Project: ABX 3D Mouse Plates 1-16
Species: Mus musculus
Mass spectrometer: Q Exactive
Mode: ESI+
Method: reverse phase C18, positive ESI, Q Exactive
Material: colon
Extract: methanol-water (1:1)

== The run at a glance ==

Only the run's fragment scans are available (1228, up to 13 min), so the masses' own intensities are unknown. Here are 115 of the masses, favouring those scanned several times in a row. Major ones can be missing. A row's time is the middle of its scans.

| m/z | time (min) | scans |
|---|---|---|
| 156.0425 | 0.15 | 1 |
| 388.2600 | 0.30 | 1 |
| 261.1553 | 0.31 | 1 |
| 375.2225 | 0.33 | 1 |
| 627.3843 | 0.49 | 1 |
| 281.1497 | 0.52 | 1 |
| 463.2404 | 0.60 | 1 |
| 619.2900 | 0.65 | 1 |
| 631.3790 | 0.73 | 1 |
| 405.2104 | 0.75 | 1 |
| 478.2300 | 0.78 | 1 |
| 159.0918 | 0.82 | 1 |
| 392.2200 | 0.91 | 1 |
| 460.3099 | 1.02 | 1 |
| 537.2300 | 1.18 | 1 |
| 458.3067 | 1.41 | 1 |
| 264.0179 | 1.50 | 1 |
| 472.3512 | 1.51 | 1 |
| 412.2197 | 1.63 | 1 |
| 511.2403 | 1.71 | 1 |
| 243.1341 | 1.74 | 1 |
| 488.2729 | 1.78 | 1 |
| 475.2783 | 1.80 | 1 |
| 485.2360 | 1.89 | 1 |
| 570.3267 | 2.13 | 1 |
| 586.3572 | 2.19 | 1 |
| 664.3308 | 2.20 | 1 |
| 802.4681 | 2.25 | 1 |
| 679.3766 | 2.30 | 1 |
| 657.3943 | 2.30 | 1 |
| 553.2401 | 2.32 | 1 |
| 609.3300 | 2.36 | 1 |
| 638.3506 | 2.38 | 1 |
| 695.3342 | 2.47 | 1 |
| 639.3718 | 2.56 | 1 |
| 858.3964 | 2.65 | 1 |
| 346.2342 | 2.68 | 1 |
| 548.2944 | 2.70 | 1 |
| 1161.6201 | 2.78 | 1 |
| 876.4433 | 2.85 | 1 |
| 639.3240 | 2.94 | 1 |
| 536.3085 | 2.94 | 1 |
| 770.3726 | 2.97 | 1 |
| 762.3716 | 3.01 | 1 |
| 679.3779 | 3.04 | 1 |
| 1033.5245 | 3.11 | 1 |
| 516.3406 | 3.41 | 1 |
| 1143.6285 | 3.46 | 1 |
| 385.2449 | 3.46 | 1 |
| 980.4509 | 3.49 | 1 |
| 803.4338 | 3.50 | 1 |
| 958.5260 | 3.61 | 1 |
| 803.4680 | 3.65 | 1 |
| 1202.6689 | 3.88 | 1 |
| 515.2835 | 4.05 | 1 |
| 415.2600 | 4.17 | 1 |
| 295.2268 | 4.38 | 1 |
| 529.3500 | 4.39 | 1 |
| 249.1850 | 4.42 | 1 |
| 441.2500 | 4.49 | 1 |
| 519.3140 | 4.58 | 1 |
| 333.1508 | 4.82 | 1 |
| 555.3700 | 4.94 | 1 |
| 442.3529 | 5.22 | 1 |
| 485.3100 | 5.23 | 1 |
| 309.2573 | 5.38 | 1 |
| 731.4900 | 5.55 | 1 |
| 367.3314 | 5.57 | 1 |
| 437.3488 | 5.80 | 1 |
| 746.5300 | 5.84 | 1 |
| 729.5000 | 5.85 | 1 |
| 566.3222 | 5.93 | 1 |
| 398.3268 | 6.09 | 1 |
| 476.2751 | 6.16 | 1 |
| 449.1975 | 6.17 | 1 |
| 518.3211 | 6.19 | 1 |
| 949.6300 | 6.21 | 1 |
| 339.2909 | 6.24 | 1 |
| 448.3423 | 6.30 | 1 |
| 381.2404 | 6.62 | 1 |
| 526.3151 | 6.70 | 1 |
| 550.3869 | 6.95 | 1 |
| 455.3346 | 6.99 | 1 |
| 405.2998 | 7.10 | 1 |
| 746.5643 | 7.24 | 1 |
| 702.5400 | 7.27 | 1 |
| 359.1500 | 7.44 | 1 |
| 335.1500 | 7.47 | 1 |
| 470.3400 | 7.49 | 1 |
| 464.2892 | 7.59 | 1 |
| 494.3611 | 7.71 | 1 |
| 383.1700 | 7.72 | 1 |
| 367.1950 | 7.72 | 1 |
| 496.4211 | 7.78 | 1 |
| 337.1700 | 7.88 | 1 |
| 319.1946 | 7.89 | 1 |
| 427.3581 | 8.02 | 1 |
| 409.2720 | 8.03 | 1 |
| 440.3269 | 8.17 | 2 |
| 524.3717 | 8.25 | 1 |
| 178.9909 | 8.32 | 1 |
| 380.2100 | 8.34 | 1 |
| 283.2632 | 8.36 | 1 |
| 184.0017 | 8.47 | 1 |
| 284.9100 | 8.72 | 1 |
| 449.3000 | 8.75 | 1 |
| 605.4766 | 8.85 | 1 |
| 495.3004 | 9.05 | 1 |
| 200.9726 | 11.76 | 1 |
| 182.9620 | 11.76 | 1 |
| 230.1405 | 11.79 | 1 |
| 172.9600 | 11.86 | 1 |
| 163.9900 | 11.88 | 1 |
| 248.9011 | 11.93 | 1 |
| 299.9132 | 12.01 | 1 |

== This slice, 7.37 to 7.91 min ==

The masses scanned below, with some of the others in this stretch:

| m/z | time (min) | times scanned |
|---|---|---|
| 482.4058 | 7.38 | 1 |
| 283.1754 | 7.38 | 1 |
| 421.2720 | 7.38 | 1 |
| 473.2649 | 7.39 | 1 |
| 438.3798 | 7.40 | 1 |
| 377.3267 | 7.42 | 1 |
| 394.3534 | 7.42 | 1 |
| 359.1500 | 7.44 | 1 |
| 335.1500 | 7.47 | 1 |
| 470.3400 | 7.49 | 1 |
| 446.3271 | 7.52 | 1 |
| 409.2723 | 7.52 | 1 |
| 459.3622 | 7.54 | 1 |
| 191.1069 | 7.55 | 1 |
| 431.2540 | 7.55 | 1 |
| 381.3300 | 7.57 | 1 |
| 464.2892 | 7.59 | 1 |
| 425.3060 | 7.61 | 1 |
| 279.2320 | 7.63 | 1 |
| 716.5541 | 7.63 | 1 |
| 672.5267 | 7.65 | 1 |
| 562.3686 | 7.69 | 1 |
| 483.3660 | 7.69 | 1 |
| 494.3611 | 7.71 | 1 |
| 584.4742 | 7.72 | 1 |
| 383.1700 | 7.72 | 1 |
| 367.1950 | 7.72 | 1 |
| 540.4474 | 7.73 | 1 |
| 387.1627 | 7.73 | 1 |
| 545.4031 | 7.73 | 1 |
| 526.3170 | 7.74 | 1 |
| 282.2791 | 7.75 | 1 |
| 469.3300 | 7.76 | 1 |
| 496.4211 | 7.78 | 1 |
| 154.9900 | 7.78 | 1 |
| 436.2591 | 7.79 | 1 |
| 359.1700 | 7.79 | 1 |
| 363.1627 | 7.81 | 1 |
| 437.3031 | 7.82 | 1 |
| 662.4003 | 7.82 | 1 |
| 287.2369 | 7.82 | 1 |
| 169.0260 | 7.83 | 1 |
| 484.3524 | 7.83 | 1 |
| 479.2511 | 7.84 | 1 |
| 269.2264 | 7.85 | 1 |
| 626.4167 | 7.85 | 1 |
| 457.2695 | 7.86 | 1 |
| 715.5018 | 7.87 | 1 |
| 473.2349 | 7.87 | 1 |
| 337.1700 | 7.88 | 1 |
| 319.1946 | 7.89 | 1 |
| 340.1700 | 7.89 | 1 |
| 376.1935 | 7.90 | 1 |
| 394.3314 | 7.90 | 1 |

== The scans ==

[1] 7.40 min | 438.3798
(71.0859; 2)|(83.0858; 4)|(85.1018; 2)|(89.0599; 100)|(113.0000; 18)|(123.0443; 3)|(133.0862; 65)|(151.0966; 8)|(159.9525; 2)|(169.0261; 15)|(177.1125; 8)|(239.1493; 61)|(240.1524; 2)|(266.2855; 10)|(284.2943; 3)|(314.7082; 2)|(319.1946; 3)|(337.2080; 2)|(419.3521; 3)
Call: C23H52NO6+; most likely C23H48O6 as [M+NH4]+. No structure assigned. (p = 0.87). Likely class: Organooxygen compounds.
Possible structures for C23H48O6 [M+NH4]+ (probability):
  2-[2-[2-[2-(2-tridecoxyethoxy)ethoxy]ethoxy]ethoxy]ethanol, CCCCCCCCCCCCCOCCOCCOCCOCCOCCO: 13%
  CCCCCCCCCCCC(C)OCCOCCOCCOCCOCCO (in silico): 8%
  CCCCCCCC(CCCCC)OCCOCCOCCOCCOCCO: 3%
  something else: 76%
Fragment ions:
  151.0966: C6H15O4+
  239.1493: C10H23O6+

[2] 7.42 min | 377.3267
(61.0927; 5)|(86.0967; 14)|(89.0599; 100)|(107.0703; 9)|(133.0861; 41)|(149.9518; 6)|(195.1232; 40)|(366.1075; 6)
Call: Fragments with one fitting formula: 133.0861 C6H13O3+, 107.0703 C4H11O3+, 89.0599 C4H9O2+, 86.0967 C5H12N+. No formula scored well. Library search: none.

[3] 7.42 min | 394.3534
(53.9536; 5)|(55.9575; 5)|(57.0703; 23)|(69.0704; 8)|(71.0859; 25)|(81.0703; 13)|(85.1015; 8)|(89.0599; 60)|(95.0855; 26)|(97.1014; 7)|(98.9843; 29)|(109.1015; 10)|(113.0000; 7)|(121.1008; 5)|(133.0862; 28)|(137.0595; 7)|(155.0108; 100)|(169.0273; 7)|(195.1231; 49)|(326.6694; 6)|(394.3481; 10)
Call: Best ion formula, uncertain: C21H48NO5+. (p = 0.67). Likely class: Organooxygen compounds.
Possible structures for C21H44O5 [M+NH4]+ (probability):
  2-[2-[2-(2-tridecoxyethoxy)ethoxy]ethoxy]ethanol, CCCCCCCCCCCCCOCCOCCOCCOCCO: 27%
  2-[2-[2-(2-tridecan-7-yloxyethoxy)ethoxy]ethoxy]ethanol, CCCCCCC(CCCCCC)OCCOCCOCCOCCO: 4%
  CCCCCCCCCCCC(C)OCCOCCOCCOCCO (in silico): 4%
  something else: 65%
Fragment ions:
  57.0703: C4H9+
  69.0704: C5H9+
  71.0859: C5H11+
  81.0703: C6H9+
  85.1015: C6H13+
  95.0855: C7H11+
  97.1014: C7H13+
  109.1015: C8H13+
  121.1008: C9H13+
  195.1231: C8H19O5+

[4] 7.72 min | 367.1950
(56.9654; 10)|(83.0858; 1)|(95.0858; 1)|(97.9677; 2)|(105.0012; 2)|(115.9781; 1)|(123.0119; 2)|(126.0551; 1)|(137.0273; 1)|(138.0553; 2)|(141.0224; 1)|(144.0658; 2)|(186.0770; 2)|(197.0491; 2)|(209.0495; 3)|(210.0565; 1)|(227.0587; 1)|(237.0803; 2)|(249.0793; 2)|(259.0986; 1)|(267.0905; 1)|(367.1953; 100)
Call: Fragments with one fitting formula: 144.0658 C6H10NO3+, 138.0553 C7H8NO2+, 126.0551 C6H8NO2+, 95.0858 C7H11+, 83.0858 C6H11+. No formula scored well. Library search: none.

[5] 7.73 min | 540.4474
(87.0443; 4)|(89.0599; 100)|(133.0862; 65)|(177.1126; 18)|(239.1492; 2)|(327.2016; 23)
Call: Tentatively CCCCCCCCCCCCCCOCCOCCOCCOCCOCCOCCOCCO or a related isomer (C28H58O8, [M+NH4]+). (p = 0.61). Likely class: Organooxygen compounds.
Fragment ions:
  327.2016: C14H31O8+

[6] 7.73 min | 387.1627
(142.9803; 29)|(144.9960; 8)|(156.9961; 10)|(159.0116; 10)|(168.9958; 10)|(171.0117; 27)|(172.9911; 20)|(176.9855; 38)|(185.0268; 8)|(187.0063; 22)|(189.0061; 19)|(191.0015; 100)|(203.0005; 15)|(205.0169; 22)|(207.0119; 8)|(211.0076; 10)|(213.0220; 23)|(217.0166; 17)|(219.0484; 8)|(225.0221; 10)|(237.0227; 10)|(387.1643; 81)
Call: Reads as calcium adduct ion (CaC16H31N2O4S+). (p = 0.79)

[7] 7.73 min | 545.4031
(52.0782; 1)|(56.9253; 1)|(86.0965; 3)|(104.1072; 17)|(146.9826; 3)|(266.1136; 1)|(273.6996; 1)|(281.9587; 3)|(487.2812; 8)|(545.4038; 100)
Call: Appears at about the same time as scan 5, and the two masses fit one molecule, C28H58O8, as [M+NH4]+ there and [M+Na]+ here. Going by this scan only: Fragments with one fitting formula: 104.1072 C5H14NO+, 86.0965 C5H12N+. No formula scored well. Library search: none.

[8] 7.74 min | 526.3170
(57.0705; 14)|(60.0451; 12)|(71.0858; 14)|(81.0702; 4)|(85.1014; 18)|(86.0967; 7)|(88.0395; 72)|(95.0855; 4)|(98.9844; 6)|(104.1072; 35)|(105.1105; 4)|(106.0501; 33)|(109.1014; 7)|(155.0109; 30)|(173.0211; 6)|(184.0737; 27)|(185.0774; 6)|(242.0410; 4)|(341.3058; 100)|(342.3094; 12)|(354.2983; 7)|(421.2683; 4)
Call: Tentatively the lipid LPS 18:0 (C24H48NO9P, [M+H]+). (p = 0.92).
Fragment ions:
  57.0705: C4H9+
  60.0451: C2H6NO+
  71.0858: C5H11+
  81.0702: C6H9+
  85.1014: C6H13+
  86.0967: C5H12N+
  88.0395: C3H6NO2+
  95.0855: C7H11+
  98.9844: H4O4P+
  104.1072: C5H14NO+
  106.0501: C3H8NO3+
  109.1014: C8H13+
  155.0109: C3H8O5P+
  173.0211: C3H10O6P+
  184.0737: C5H15NO4P+
  341.3058: C21H41O3+

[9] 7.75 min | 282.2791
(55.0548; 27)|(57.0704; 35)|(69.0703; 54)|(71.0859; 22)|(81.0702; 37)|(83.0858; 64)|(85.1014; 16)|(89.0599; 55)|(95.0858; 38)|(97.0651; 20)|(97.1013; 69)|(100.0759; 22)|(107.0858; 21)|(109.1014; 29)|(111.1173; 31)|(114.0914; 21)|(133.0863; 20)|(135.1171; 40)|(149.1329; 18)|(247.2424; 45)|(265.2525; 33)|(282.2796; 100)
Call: The ion is C18H36NO+. (p = 1.00). Likely class: Fatty Acyls.
Fragment ions:
  55.0548: C4H7+
  57.0704: C4H9+
  69.0703: C5H9+
  71.0859: C5H11+
  81.0702: C6H9+
  83.0858: C6H11+
  85.1014: C6H13+
  95.0858: C7H11+
  97.0651: C6H9O+
  97.1013: C7H13+
  100.0759: C5H10NO+
  107.0858: C8H11+
  109.1014: C8H13+
  111.1173: C8H15+
  114.0914: C6H12NO+
  135.1171: C10H15+
  149.1329: C11H17+
  247.2424: C18H31+
  265.2525: C18H33O+
  282.2796: C18H36NO+ (precursor)

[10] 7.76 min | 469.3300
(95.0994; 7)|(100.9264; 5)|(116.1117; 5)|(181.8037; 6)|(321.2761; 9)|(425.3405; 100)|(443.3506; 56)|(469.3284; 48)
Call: Best ion formula, uncertain: C28H46NaO4+. Another ion of the same compound would help confirm this. (p = 0.85).
Fragment ions:
  321.2761: C19H38NaO2+
  425.3405: C27H46NaO2+
  469.3284: C28H46NaO4+ (precursor)

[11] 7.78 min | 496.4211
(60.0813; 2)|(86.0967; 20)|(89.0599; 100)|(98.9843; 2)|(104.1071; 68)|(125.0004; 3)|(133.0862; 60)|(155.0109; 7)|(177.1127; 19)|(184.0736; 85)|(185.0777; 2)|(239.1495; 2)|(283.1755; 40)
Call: Fragments with one fitting formula: 133.0862 C6H13O3+, 104.1071 C5H14NO+, 89.0599 C4H9O2+, 86.0967 C5H12N+. No formula scored well. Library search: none.

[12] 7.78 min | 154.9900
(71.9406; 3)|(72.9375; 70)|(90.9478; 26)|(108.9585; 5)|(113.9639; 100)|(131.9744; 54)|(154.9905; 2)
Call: Reads as inorganic or metal-containing ion. (p = 0.80)

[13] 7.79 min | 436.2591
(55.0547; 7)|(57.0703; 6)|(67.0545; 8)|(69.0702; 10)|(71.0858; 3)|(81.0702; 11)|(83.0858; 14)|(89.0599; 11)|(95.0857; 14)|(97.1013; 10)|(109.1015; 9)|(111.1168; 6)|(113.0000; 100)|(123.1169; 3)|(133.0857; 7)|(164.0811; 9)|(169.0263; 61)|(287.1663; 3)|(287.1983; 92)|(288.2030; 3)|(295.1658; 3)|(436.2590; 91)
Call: Fragments with one fitting formula: 111.1168 C8H15+, 109.1015 C8H13+, 97.1013 C7H13+, 95.0857 C7H11+, 89.0599 C4H9O2+, 83.0858 C6H11+, 81.0702 C6H9+, 69.0702 C5H9+, 67.0545 C5H7+, 57.0703 C4H9+, 55.0547 C4H7+. No formula scored well. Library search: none.

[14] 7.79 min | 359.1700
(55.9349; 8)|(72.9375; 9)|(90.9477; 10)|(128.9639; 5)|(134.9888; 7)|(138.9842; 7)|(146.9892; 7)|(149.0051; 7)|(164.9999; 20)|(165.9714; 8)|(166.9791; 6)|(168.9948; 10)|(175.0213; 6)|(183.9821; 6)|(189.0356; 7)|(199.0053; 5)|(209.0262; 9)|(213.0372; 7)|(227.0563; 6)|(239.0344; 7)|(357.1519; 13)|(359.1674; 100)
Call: Reads as iron adduct ion (FeC17H35O2S+). (p = 0.85)

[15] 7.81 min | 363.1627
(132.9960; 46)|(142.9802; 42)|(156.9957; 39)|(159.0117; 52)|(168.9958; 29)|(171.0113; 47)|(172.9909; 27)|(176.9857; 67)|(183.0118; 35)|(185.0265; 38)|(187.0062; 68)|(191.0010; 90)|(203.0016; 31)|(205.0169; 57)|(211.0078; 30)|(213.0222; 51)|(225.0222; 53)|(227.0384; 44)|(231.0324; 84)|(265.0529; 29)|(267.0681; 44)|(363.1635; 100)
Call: Tentative formulas, best first: C20H25ClFN2O+, score 0.22. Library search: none.

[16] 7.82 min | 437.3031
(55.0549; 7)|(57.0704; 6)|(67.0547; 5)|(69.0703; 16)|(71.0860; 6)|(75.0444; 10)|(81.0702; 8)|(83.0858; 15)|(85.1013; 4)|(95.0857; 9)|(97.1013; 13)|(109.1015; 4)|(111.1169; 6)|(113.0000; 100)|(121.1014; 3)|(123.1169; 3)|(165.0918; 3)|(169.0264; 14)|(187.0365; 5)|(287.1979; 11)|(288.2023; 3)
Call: C22H46O6P+; most likely C22H45O6P as [M+H]+. No structure assigned. (p = 0.81).
Possible structures for C22H45O6P [M+H]+ (probability):
  CCCCCCCCC=CCCCCCCCCOCC(O)COP(=O)(O)OC (in silico): 18%
  something else: 82%
Fragment ions:
  55.0549: C4H7+
  57.0704: C4H9+
  67.0547: C5H7+
  69.0703: C5H9+
  71.0860: C5H11+
  75.0444: C3H7O2+
  81.0702: C6H9+
  83.0858: C6H11+
  95.0857: C7H11+
  97.1013: C7H13+
  109.1015: C8H13+
  111.1169: C8H15+
  113.0000: CH6O4P+
  169.0264: C4H10O5P+
  187.0365: C4H12O6P+

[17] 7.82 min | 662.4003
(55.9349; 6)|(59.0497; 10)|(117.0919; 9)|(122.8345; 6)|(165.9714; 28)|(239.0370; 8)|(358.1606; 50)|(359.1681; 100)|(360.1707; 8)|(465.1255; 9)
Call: Fragments with one fitting formula: 117.0919 C6H13O2+, 59.0497 C3H7O+. No formula scored well. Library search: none.

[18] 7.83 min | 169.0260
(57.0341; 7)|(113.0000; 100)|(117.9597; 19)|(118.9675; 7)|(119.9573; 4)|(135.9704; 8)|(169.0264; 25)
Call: C4H10O5P+; most likely C4H9O5P as [M+H]+. No structure assigned. (p = 0.84). Likely class: Organic phosphoric acids and derivatives. This scan alone may not settle the call.
Possible structures for C4H9O5P [M+H]+ (probability):
  methyl oxiran-2-ylmethyl hydrogen phosphate, COP(=O)(O)OCC1CO1: 12%
  COP1(=O)OCC(O)CO1: 3%
  something else: 85%
Fragment ions:
  57.0341: C3H5O+
  113.0000: CH6O4P+
  169.0264: C4H10O5P+ (precursor)

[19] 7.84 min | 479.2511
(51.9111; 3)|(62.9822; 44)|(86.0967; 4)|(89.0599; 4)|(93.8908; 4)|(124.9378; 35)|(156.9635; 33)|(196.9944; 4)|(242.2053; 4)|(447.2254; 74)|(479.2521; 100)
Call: Neutral losses: CH4O to 447.2254. Fragments with one fitting formula: 89.0599 C4H9O2+, 86.0967 C5H12N+. No formula scored well. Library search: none.

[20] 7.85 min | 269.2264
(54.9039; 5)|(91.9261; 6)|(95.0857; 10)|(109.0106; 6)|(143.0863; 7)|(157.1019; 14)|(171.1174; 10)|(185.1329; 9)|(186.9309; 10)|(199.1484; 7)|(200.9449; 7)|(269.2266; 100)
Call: Best ion formula, uncertain: C20H29+. (p = 0.86).
Fragment ions:
  95.0857: C7H11+
  143.0863: C11H11+
  157.1019: C12H13+
  171.1174: C13H15+
  185.1329: C14H17+
  199.1484: C15H19+
  269.2266: C20H29+ (precursor)

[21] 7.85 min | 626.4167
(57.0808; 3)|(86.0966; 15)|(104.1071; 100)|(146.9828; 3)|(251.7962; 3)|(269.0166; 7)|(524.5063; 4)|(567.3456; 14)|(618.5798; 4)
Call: Best ion formula, uncertain: C32H62NNaO7P+. (p = 0.67).
Fragment ions:
  86.0966: C5H12N+
  104.1071: C5H14NO+
  567.3456: C29H53NaO7P+

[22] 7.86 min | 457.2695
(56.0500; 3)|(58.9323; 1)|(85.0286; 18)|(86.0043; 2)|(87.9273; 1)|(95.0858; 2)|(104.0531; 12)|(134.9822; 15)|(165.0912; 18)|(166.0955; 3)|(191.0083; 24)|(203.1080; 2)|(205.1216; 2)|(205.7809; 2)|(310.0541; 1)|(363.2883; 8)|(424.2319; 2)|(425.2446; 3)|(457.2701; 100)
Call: Best ion formula, uncertain: C22H43NaO6P+. (p = 0.69).
Possible structures for C22H43O6P [M+Na]+ (probability):
  CCCCCCCCCCCCCCCCCC(=O)OCC1COP(=O)(OC)O1 (in silico): 11%
  CCCCCCCCC=CCCCCCCCC1OCC(COP(=O)(O)OC)O1 (in silico): 4%
  something else: 85%
Fragment ions:
  85.0286: C4H5O2+
  95.0858: C7H11+
  134.9822: CH5NaO4P+
  165.0912: C10H13O2+
  191.0083: C4H9NaO5P+
  203.1080: C13H15O2+
  363.2883: C21H40NaO3+
  425.2446: C21H39NaO5P+
  457.2701: C22H43NaO6P+ (precursor)

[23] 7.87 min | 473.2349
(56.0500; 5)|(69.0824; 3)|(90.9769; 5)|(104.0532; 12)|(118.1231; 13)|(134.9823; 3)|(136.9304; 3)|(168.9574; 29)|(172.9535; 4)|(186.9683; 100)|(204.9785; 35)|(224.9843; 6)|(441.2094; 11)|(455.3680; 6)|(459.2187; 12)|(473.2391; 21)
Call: Neutral losses: CH4O to 441.2094. Fragments with one fitting formula: 118.1231 C6H16NO+. No formula scored well. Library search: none.

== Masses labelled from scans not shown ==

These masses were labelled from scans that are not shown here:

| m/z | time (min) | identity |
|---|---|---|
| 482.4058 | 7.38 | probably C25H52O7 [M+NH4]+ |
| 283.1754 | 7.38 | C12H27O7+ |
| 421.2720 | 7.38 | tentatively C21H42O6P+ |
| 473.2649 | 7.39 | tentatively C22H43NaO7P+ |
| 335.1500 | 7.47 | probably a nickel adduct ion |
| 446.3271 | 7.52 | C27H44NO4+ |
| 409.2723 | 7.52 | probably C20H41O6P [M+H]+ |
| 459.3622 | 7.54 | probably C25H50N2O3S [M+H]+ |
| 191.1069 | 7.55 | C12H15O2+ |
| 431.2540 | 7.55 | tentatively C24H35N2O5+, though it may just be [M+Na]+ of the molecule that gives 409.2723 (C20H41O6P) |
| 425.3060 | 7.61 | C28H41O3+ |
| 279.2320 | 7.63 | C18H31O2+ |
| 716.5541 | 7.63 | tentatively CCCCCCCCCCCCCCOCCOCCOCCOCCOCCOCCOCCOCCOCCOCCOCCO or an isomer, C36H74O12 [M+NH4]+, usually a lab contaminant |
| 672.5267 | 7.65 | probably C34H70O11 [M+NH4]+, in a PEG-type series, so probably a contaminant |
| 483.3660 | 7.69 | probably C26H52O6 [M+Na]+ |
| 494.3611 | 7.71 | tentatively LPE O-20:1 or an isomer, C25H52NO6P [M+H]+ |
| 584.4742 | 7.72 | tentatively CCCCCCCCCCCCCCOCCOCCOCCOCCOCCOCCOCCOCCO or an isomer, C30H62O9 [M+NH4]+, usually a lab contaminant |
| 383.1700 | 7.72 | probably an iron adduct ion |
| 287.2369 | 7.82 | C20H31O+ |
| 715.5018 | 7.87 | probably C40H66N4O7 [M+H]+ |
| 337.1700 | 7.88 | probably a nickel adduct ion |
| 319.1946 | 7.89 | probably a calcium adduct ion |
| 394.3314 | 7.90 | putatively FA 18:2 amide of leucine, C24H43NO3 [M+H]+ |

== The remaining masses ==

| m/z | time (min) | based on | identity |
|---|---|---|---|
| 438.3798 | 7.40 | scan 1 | probably C23H48O6 [M+NH4]+ |
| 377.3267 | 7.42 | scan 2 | unlabelled |
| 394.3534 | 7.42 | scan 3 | tentatively C21H48NO5+ |
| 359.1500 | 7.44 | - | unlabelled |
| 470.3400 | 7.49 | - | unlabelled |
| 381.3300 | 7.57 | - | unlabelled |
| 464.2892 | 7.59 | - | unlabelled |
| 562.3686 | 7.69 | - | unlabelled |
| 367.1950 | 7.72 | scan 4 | unlabelled |
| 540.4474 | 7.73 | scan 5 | tentatively CCCCCCCCCCCCCCOCCOCCOCCOCCOCCOCCOCCO or an isomer, C28H58O8 [M+NH4]+, usually a lab contaminant |
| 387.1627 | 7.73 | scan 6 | probably a calcium adduct ion |
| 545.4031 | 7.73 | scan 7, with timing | probably [M+Na]+ of the molecule that gives 540.4474 (tentatively CCCCCCCCCCCCCCOCCOCCOCCOCCOCCOCCOCCO or an isomer), usually a lab contaminant |
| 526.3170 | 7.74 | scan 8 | tentatively LPS 18:0, C24H48NO9P [M+H]+ |
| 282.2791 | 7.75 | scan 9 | C18H36NO+ |
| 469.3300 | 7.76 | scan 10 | tentatively C28H46NaO4+ |
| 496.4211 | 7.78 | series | probably an ethoxylated polymer, in a series 44.026 Da apart in neutral mass |
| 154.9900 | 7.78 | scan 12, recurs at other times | probably an inorganic or metal-containing ion (perhaps background, or a peak's tail) |
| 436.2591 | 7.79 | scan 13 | unlabelled |
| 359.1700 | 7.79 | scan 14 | probably an iron adduct ion |
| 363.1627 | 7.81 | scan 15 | unlabelled |
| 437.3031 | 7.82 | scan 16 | probably C22H45O6P [M+H]+ |
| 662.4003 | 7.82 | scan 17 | unlabelled |
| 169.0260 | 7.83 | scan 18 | probably C4H9O5P [M+H]+ |
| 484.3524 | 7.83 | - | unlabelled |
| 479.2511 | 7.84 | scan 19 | unlabelled |
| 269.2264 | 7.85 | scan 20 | tentatively C20H29+ |
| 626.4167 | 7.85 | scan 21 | tentatively C32H62NNaO7P+ |
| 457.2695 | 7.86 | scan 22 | tentatively C22H43NaO6P+ |
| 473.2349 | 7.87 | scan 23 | unlabelled |
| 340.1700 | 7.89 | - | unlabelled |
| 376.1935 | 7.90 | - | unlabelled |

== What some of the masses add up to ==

- At 7.73 min, 2 masses probably come from one molecule, tentatively CCCCCCCCCCCCCCOCCOCCOCCOCCOCCOCCOCCO or an isomer (C28H58O8), usually a lab contaminant: 540.4474 [M+NH4]+ and 545.4031 [M+Na]+.